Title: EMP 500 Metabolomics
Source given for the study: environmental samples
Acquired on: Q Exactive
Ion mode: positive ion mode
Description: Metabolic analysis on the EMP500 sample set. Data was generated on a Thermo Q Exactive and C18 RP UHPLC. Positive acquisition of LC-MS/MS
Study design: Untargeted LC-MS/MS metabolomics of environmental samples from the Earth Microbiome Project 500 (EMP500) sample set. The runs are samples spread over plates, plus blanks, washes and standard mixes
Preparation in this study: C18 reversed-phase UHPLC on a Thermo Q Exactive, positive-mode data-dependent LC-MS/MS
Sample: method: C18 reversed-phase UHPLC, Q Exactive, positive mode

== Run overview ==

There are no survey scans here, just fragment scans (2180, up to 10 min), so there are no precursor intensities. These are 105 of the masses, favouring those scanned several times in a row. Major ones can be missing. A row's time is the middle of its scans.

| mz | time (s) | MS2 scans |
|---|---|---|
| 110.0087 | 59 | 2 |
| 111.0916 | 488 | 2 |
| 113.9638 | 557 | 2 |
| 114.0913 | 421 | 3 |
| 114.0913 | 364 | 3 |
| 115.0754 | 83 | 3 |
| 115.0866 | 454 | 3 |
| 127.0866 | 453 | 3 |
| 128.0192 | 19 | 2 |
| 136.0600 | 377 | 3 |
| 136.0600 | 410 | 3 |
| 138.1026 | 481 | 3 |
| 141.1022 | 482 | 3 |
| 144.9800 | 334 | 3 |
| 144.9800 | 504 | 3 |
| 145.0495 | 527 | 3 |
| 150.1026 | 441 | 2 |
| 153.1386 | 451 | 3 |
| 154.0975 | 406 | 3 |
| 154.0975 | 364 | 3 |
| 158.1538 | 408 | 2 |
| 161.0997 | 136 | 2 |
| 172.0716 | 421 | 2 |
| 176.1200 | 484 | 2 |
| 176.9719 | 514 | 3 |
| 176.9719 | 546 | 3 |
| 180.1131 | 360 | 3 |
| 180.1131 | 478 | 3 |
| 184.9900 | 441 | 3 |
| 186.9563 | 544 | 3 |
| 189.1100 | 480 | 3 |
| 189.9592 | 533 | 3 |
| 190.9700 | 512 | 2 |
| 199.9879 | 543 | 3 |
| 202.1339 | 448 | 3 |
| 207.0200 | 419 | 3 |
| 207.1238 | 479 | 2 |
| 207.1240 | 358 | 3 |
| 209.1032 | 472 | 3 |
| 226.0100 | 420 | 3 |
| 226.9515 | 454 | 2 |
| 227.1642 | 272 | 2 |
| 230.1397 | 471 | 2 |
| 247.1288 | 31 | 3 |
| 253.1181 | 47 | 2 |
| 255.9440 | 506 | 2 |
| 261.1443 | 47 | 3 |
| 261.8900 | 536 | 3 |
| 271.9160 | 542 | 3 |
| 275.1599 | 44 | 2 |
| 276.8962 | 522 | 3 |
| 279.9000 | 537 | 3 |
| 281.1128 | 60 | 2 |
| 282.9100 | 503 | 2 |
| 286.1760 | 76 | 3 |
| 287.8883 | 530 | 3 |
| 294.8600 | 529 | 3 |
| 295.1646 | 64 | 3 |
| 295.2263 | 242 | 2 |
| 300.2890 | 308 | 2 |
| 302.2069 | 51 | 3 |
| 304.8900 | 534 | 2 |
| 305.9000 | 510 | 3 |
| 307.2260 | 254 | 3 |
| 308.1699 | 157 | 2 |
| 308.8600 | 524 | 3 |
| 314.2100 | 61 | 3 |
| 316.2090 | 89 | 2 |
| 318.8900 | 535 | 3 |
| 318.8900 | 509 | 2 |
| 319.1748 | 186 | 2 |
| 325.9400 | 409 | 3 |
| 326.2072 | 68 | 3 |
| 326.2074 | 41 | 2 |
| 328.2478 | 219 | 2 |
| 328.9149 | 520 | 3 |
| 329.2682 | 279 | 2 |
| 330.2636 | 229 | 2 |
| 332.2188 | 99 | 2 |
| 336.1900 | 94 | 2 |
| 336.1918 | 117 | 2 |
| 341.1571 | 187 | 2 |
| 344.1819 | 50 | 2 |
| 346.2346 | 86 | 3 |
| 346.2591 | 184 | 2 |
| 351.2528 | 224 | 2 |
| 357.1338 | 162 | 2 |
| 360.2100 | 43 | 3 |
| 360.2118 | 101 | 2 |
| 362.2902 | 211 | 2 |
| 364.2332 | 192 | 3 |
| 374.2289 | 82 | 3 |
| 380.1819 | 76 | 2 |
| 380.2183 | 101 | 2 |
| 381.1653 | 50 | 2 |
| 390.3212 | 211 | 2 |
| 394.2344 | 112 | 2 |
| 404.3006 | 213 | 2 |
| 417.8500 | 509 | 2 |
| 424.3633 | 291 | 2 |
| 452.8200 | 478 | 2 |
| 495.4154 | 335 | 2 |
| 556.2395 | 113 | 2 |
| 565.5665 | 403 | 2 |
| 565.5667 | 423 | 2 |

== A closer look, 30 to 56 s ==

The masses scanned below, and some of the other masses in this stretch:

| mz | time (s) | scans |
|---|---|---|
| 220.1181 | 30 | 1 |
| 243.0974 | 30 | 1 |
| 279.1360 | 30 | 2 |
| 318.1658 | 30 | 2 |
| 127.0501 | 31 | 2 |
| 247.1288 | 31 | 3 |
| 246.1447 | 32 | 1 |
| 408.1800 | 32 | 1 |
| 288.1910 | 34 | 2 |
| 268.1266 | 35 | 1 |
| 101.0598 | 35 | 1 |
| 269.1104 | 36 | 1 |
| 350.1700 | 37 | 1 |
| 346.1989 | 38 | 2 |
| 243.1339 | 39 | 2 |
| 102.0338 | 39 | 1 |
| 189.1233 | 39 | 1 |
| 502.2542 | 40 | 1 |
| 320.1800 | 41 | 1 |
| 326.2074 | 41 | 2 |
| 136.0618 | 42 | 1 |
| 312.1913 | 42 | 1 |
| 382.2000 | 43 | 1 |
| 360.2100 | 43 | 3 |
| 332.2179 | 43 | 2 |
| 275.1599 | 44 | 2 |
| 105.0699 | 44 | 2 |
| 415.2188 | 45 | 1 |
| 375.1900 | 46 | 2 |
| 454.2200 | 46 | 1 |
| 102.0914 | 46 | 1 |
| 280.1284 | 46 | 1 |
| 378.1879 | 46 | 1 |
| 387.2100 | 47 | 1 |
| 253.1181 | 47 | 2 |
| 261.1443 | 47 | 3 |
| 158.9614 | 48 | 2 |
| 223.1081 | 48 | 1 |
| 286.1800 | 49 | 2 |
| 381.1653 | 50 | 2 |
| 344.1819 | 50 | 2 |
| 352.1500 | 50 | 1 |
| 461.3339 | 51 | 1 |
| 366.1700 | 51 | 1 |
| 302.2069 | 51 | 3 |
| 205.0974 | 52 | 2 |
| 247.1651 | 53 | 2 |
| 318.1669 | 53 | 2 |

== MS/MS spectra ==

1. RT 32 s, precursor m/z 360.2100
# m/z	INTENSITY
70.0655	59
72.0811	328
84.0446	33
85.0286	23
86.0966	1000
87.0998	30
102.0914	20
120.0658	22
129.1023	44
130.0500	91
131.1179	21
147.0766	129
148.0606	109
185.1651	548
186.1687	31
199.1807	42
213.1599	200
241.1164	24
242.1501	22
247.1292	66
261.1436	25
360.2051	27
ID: Likely formula C16H29N3O6 ([M+H]+, ion C16H30N3O6+). Class: Polypeptides.
Possible structures for C16H29N3O6 [M+H]+ (probability): 0.48 Ile-Val-Glu, CCC(C)C(N)C(=O)NC(C(=O)NC(CCC(=O)O)C(=O)O)C(C)C; 0.06 Leu-Val-Glu, CC(C)CC(N)C(=O)NC(C(=O)NC(CCC(=O)O)C(=O)O)C(C)C; 0.04 Val-Ile-Glu, CCC(C)C(NC(=O)C(N)C(C)C)C(=O)NC(CCC(=O)O)C(=O)O; 0.42 none of these
Fragment ions: 70.0655: C4H8N+; 72.0811: C4H10N+; 86.0966: C5H12N+; 129.1023: C6H13N2O+; 130.0500: C5H8NO3+; 147.0766: C5H11N2O3+; 148.0606: C5H10NO4+; 185.1651: C10H21N2O+; 199.1807: C11H23N2O+; 213.1599: C11H21N2O2+; 247.1292: C10H19N2O5+

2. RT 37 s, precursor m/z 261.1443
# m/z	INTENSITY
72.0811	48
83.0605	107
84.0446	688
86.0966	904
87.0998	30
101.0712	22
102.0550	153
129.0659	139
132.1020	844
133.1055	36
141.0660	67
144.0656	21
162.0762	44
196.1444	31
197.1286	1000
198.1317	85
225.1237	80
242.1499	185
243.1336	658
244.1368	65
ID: Likely formula C11H20N2O5 ([M+H]+, ion C11H21N2O5+). Class: Carboxylic acids and derivatives.
Possible structures for C11H20N2O5 [M+H]+ (probability): 0.43 glutamylisoleucine, CCC(C)C(NC(=O)C(N)CCC(=O)O)C(=O)O; 0.03 Glu-Leu, CC(C)CC(NC(=O)C(N)CCC(=O)O)C(=O)O; 0.03 gamma-Glu-Ile, CCC(C)C(NC(=O)CCC(N)C(=O)O)C(=O)O; 0.51 none of these
Fragment ions: 72.0811: C4H10N+; 83.0605: C4H7N2+; 84.0446: C4H6NO+; 86.0966: C5H12N+; 102.0550: C4H8NO2+; 129.0659: C5H9N2O2+; 132.1020: C6H14NO2+; 141.0660: C6H9N2O2+; 162.0762: C6H12NO4+ (C5H9NO lost); 197.1286: C10H17N2O2+ (CH2O2 + H2O lost); 225.1237: C11H17N2O3+ (2 H2O lost); 243.1336: C11H19N2O4+ (H2O lost)

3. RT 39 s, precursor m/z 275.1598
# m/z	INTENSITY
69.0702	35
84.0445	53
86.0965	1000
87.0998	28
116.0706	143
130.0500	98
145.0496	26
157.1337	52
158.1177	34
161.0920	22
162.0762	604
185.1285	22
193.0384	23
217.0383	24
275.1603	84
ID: Level 3: related to the [M+H]+ ion of H-Ile-Pro-OH, CCC(C)C(N)C(=O)N1CCCC1C(=O)O, with +CH2O2 (+46.0055 Da). (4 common, 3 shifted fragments) Ion C12H23N2O5+, neutral C12H22N2O5. The scaffold is a hypothesis.
Fragment ions: 69.0702: C5H9+; 84.0445: C4H6NO+; 86.0965: C5H12N+; 116.0706: C5H10NO2+; 130.0500: C5H8NO3+; 162.0762: C6H12NO4+; 275.1603: C12H23N2O5+ precursor

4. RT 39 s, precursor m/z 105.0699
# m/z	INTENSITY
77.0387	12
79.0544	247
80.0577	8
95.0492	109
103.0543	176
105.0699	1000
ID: The ion is C8H9+.

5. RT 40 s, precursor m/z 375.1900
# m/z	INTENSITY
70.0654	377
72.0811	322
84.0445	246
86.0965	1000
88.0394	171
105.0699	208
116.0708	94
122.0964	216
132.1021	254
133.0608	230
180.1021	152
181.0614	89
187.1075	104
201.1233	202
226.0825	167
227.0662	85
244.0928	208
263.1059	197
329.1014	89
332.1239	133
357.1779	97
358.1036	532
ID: Best ion formula, uncertain: C20H27N2O5+. This scan alone may not settle the call.
Fragment ions: 70.0654: C4H8N+; 72.0811: C4H10N+; 84.0445: C4H6NO+; 86.0965: C5H12N+; 88.0394: C3H6NO2+; 105.0699: C8H9+; 116.0708: C5H10NO2+; 122.0964: C8H12N+; 132.1021: C6H14NO2+; 133.0608: C4H9N2O3+; 180.1021: C10H14NO2+; 181.0614: C8H9N2O3+; 187.1075: C8H15N2O3+; 201.1233: C9H17N2O3+; 226.0825: C11H14O5+•; 227.0662: C9H11N2O5+; 263.1059: C18H15O2+

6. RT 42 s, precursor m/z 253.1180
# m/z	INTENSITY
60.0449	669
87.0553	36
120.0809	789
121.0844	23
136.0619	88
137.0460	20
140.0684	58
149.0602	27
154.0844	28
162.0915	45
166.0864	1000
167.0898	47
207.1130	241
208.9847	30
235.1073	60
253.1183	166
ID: Ser-phe, C12H16N2O4, [M+H]+, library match (level 2). SMILES C(=O)(O)C(Cc1ccccc1)NC(=O)C(N)CO. Belongs to Organic acids and derivatives > Carboxylic acids and derivatives.
Fragment ions: 60.0449: C2H6NO+; 87.0553: C3H7N2O+; 120.0809: C8H10N+ phenylalanine immonium; 149.0602: C9H9O2+ (*C(Cc1ccccc1)C(=O)O); 162.0915: C10H12NO+ (C2H5NO3 lost); 166.0864: C9H12NO2+ (*NC(Cc1ccccc1)C(=O)O); 207.1130: C11H15N2O2+ (CH2O2 lost); 235.1073: C12H15N2O3+ (H2O lost); 253.1183: C12H17N2O4+ precursor

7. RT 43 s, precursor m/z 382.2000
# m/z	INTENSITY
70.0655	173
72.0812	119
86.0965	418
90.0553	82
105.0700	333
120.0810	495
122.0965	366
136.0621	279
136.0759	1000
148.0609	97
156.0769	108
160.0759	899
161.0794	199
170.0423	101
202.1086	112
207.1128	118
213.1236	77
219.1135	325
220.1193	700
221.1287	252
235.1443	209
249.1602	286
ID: Low-mass fragments fit 122.0965 C8H12N+, 120.0810 C8H10N+, 105.0700 C8H9+, 90.0553 C3H8NO2+, 86.0965 C5H12N+, 72.0812 C4H10N+, 70.0655 C4H8N+. Often a marker: 120.0810 (phenylalanine immonium), 86.0965 (leucine or isoleucine immonium), 70.0655 (proline immonium); isomers are possible.

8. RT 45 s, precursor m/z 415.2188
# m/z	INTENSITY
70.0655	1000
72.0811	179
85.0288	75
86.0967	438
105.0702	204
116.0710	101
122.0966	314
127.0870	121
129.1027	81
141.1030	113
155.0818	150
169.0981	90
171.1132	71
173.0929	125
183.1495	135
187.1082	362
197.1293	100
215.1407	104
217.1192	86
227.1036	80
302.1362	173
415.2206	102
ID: Likely formula C18H30N4O7 ([M+H]+, ion C18H31N4O7+).
Fragment ions: 70.0655: C4H8N+; 72.0811: C4H10N+; 85.0288: C4H5O2+; 86.0967: C5H12N+; 105.0702: C8H9+; 116.0710: C5H10NO2+; 122.0966: C8H12N+; 127.0870: C6H11N2O+; 129.1027: C6H13N2O+; 141.1030: C7H13N2O+; 155.0818: C7H11N2O2+; 169.0981: C8H13N2O2+; 171.1132: C8H15N2O2+; 173.0929: C7H13N2O3+; 183.1495: C10H19N2O+; 187.1082: C8H15N2O3+; 197.1293: C10H17N2O2+; 215.1407: C13H17N3+•; 217.1192: C9H17N2O4+; 227.1036: C10H15N2O4+; 415.2206: C18H31N4O7+ precursor

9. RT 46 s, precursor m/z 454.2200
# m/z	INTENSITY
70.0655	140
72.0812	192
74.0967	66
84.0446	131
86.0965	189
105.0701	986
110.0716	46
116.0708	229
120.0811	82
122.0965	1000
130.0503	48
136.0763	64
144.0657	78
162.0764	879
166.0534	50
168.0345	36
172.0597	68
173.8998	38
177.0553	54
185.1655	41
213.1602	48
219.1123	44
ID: Low-mass fragments fit 144.0657 C6H10NO3+, 136.0763 C8H10NO+, 122.0965 C8H12N+, 120.0811 C8H10N+, 116.0708 C5H10NO2+, 105.0701 C8H9+, 86.0965 C5H12N+, 84.0446 C4H6NO+, 74.0967 C4H12N+, 72.0812 C4H10N+, 70.0655 C4H8N+. Often a marker: 86.0965 (leucine or isoleucine immonium); isomers are possible.

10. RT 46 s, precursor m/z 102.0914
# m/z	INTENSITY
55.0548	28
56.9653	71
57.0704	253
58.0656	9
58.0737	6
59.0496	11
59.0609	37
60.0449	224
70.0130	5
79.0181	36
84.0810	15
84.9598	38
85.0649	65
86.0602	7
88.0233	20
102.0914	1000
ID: The ion is C5H12NO+.
Fragment ions: 55.0548: C4H7+ (CH5NO lost); 57.0704: C4H9+ (CH3NO lost); 59.0496: C3H7O+ (C2H5N lost); 60.0449: C2H6NO+ (C3H6 lost); 84.0810: C5H10N+ (H2O lost); 85.0649: C5H9O+ (NH3 lost); 102.0914: C5H12NO+ precursor

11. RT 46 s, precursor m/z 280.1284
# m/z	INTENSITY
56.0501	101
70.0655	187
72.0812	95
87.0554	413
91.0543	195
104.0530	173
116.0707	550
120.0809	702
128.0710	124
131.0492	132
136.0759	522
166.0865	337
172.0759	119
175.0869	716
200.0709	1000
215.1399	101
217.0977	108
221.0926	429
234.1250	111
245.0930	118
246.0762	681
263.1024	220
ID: Tentative: asparaginyl-phenylalanine (C13H17N3O4, [M+H]+), NC(=O)CC(N)C(=O)NC(Cc1ccccc1)C(=O)O, or a close isomer. Class: Carboxylic acids and derivatives.
Fragment ions: 70.0655: C4H8N+; 72.0812: C4H10N+; 87.0554: C3H7N2O+; 91.0543: C7H7+; 120.0809: C8H10N+; 128.0710: C6H10NO2+; 131.0492: C9H7O+; 166.0865: C9H12NO2+; 172.0759: C11H10NO+; 175.0869: C10H11N2O+; 200.0709: C12H10NO2+; 217.0977: C12H13N2O2+ (CH5NO2 lost); 221.0926: C11H13N2O3+ (C2H5NO lost); 234.1250: C12H16N3O2+ (CH2O2 lost); 245.0930: C13H13N2O3+ (H2O + NH3 lost); 263.1024: C13H15N2O4+ (NH3 lost)

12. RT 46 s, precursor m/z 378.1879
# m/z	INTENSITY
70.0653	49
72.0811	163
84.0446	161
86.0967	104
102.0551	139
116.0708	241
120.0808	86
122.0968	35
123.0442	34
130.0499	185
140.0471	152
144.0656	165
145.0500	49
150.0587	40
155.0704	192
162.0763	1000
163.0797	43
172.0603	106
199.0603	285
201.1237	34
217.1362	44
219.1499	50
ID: Low-mass fragments fit 144.0656 C6H10NO3+, 130.0499 C5H8NO3+, 120.0808 C8H10N+, 116.0708 C5H10NO2+, 102.0551 C4H8NO2+, 86.0967 C5H12N+, 84.0446 C4H6NO+, 72.0811 C4H10N+. Often a marker: 84.0446 (glutamate or glutamine fragment); isomers are possible.

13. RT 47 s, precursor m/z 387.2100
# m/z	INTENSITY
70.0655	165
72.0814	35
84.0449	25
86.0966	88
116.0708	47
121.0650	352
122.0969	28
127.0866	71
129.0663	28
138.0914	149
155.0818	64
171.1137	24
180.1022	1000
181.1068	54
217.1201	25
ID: Low-mass fragments fit 86.0966 C5H12N+, 70.0655 C4H8N+. Often a marker: 70.0655 (proline immonium); isomers are possible.

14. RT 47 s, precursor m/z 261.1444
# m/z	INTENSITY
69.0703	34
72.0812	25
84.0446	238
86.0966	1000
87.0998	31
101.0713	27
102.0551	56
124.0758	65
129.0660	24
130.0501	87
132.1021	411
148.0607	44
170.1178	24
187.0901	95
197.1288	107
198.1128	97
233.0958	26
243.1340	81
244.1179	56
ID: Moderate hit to gamma-Glutamylleucine, CC(C)CC(N=C(O)CCC(N)C(=O)O)C(=O)O; C11H20N2O5 as [M+H]+. The formula is firmer than the structure. Belongs to Organic acids and derivatives / Carboxylic acids and derivatives.
Fragment ions: 84.0446: C4H6NO+; 86.0966: C5H12N+; 102.0551: C4H8NO2+; 130.0501: C5H8NO3+; 132.1021: C6H14NO2+; 170.1178: C9H16NO2+ (C2H5NO3 lost); 198.1128: C10H16NO3+ (CH5NO2 lost); 243.1340: C11H19N2O4+ (H2O lost); 244.1179: C11H18NO5+ (NH3 lost)

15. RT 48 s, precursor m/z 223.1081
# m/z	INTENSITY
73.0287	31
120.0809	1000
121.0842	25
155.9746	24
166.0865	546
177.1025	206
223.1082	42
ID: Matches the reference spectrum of Glycyl-L-phenylalanine. Formula C11H14N2O3, ion [M+H]+, structure NCC(=O)NC(Cc1ccccc1)C(=O)O.
Fragment ions: 120.0809: C8H10N+ phenylalanine immonium; 166.0865: C9H12NO2+ (*NC(Cc1ccccc1)C(=O)O); 177.1025: C10H13N2O+ (CH2O2 lost); 223.1082: C11H15N2O3+ precursor

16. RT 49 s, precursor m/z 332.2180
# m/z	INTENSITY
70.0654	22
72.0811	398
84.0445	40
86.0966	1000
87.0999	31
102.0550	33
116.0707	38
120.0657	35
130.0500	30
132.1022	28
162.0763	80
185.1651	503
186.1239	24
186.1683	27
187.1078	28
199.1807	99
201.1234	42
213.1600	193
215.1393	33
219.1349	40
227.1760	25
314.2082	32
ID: Likely formula C15H29N3O5 ([M+H]+, ion C15H30N3O5+).
Possible structures for C15H29N3O5 [M+H]+ (probability): 0.09 Leu-Val-Thr, CC(C)CC(N)C(=O)NC(C(=O)NC(C(=O)O)C(C)O)C(C)C; 0.03 Ile-Val-Thr, CCC(C)C(N)C(=O)NC(C(=O)NC(C(=O)O)C(C)O)C(C)C; 0.88 none of these
Fragment ions: 72.0811: C4H10N+; 86.0966: C5H12N+; 162.0763: C6H12NO4+; 185.1651: C10H21N2O+; 199.1807: C11H23N2O+; 201.1234: C9H17N2O3+; 213.1600: C11H21N2O2+

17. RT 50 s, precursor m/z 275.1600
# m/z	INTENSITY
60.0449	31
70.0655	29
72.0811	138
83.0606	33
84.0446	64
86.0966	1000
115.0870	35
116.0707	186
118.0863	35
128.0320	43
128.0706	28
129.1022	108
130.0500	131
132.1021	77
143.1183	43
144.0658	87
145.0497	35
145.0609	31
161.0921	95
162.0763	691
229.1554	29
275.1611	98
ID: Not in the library, but it fragments like Leu-Glu (CC(C)CC(N)C(=O)NC(CCC(=O)O)C(=O)O) offset by +14.0157 = +CH2. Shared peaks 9, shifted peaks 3. Likely C12H22N2O5, observed as [M+H]+. The scaffold is a hypothesis.
Fragment ions: 60.0449: C2H6NO+; 70.0655: C4H8N+; 72.0811: C4H10N+; 84.0446: C4H6NO+; 86.0966: C5H12N+; 116.0707: C5H10NO2+; 118.0863: C5H12NO2+; 129.1022: C6H13N2O+; 130.0500: C5H8NO3+; 132.1021: C6H14NO2+; 143.1183: C7H15N2O+; 144.0658: C6H10NO3+; 145.0609: C5H9N2O3+; 161.0921: C6H13N2O3+; 162.0763: C6H12NO4+; 229.1554: C11H21N2O3+ (CH2O2 lost); 275.1611: C12H23N2O5+ precursor

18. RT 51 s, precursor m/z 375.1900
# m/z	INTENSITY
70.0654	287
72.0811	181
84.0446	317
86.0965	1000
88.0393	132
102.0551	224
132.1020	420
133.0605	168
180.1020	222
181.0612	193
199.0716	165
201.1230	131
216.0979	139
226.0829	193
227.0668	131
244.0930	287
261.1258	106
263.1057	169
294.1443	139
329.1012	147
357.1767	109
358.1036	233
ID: Likely formula C15H26N4O7 ([M+H]+, ion C15H27N4O7+).
Fragment ions: 70.0654: C4H8N+; 72.0811: C4H10N+; 84.0446: C4H6NO+; 86.0965: C5H12N+; 88.0393: C3H6NO2+; 102.0551: C4H8NO2+; 132.1020: C6H14NO2+; 133.0605: C4H9N2O3+; 180.1020: C10H14NO2+; 181.0612: C8H9N2O3+; 199.0716: C8H11N2O4+; 201.1230: C9H17N2O3+; 216.0979: C8H14N3O4+; 226.0829: C9H12N3O4+; 227.0668: C9H11N2O5+; 244.0930: C9H14N3O5+; 294.1443: C14H20N3O4+; 357.1767: C15H25N4O6+ (H2O lost)

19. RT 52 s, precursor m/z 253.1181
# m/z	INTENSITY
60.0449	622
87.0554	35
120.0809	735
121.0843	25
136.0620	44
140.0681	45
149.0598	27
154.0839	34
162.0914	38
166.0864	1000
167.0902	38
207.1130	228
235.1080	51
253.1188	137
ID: C12H16N2O4, seen as [M+H]+. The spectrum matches Ser-phe, NC(CO)C(=O)NC(Cc1ccccc1)C(=O)O (MSI level 2). Belongs to Organic acids and derivatives / Carboxylic acids and derivatives.
Fragment ions: 60.0449: C2H6NO+; 87.0554: C3H7N2O+; 120.0809: C8H10N+ phenylalanine immonium; 149.0598: C9H9O2+ (*C(Cc1ccccc1)C(=O)O); 162.0914: C10H12NO+ (C2H5NO3 lost); 166.0864: C9H12NO2+ (*NC(Cc1ccccc1)C(=O)O); 207.1130: C11H15N2O2+ (CH2O2 lost); 235.1080: C12H15N2O3+ (H2O lost); 253.1188: C12H17N2O4+ precursor

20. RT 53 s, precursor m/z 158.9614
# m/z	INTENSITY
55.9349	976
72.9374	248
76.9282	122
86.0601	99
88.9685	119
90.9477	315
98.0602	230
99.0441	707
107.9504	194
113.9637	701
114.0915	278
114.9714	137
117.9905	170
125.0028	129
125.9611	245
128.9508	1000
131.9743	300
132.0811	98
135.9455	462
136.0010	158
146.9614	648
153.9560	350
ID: Likely salt cluster ion.

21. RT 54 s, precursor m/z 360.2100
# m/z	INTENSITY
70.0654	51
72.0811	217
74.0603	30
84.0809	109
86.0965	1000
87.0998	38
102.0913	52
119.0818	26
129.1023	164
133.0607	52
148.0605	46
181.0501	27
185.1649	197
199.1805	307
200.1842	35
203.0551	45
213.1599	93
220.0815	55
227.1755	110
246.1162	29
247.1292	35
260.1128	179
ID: Likely formula C16H29N3O6 ([M+H]+, ion C16H30N3O6+).
Possible structures for C16H29N3O6 [M+H]+ (probability): 0.07 Leu-Val-Glu, CC(C)CC(N)C(=O)NC(C(=O)NC(CCC(=O)O)C(=O)O)C(C)C; 0.06 Val-Leu-Glu, CC(C)CC(NC(=O)C(N)C(C)C)C(=O)NC(CCC(=O)O)C(=O)O; 0.87 none of these
Fragment ions: 70.0654: C4H8N+; 72.0811: C4H10N+; 84.0809: C5H10N+; 86.0965: C5H12N+; 102.0913: C5H12NO+; 129.1023: C6H13N2O+; 133.0607: C4H9N2O3+; 148.0605: C5H10NO4+; 185.1649: C10H21N2O+; 199.1805: C11H23N2O+; 203.0551: C8H11O6+; 213.1599: C11H21N2O2+; 220.0815: C8H14NO6+; 227.1755: C12H23N2O2+; 260.1128: C11H18NO6+

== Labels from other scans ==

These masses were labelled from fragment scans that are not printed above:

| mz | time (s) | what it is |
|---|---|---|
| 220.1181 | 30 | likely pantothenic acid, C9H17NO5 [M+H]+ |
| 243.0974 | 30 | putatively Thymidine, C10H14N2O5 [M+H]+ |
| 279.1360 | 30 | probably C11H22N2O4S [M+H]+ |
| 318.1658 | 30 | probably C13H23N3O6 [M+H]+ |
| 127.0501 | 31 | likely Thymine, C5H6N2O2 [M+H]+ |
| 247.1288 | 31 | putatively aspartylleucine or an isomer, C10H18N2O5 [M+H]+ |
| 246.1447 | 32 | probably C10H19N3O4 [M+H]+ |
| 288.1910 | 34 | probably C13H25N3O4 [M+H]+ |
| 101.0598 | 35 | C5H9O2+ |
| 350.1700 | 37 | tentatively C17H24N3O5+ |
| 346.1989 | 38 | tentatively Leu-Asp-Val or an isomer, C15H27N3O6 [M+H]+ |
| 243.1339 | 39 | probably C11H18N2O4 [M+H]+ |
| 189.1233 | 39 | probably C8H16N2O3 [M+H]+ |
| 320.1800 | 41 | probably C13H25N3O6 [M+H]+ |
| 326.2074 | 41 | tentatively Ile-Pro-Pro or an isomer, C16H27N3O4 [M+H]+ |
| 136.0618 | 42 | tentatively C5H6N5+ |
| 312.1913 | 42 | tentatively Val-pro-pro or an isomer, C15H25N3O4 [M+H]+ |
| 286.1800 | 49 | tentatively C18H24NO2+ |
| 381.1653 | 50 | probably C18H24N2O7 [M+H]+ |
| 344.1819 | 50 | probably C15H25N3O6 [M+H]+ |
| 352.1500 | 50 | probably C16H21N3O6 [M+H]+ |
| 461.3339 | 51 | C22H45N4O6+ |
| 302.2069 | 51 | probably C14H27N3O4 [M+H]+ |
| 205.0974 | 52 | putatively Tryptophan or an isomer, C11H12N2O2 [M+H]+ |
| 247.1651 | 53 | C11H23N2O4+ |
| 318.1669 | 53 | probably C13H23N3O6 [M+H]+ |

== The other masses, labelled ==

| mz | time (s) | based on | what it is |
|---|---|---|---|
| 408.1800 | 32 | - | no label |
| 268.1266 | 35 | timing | probably [M+Na]+ of the molecule that gives 246.1447 (C10H19N3O4) |
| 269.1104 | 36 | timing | probably [M+Na]+ of the molecule that gives 247.1288 (putatively aspartylleucine or an isomer) |
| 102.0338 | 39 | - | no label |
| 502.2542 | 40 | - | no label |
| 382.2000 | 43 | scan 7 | no label |
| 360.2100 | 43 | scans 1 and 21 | probably C16H29N3O6 [M+H]+ |
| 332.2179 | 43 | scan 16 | probably C15H29N3O5 [M+H]+ |
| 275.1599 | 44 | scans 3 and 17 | probably C12H22N2O5 [M+H]+ |
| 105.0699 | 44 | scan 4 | probably C8H9+ |
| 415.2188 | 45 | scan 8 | probably C18H30N4O7 [M+H]+ |
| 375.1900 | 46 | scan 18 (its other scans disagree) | probably C15H26N4O7 [M+H]+ |
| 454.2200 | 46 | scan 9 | no label |
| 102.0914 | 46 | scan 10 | C5H12NO+ |
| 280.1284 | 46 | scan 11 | tentatively asparaginyl-phenylalanine or an isomer, C13H17N3O4 [M+H]+ |
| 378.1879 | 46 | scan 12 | no label |
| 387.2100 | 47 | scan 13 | no label |
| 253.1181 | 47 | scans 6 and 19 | putatively Ser-phe, C12H16N2O4 [M+H]+ |
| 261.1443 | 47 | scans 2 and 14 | tentatively gamma-Glutamylleucine or an isomer, C11H20N2O5 [M+H]+ |
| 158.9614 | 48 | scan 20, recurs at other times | probably a salt cluster ion (perhaps background, or a peak's tail) |
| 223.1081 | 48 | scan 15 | putatively Glycyl-L-phenylalanine, C11H14N2O3 [M+H]+ |
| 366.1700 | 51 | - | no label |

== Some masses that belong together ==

- At 31 s, 2 masses probably come from one molecule, putatively aspartylleucine or an isomer (C10H18N2O5): 247.1288 [M+H]+ and 269.1104 [M+Na]+.
- At 32 s, 2 masses probably come from one molecule, C10H19N3O4: 246.1447 [M+H]+ and 268.1266 [M+Na]+.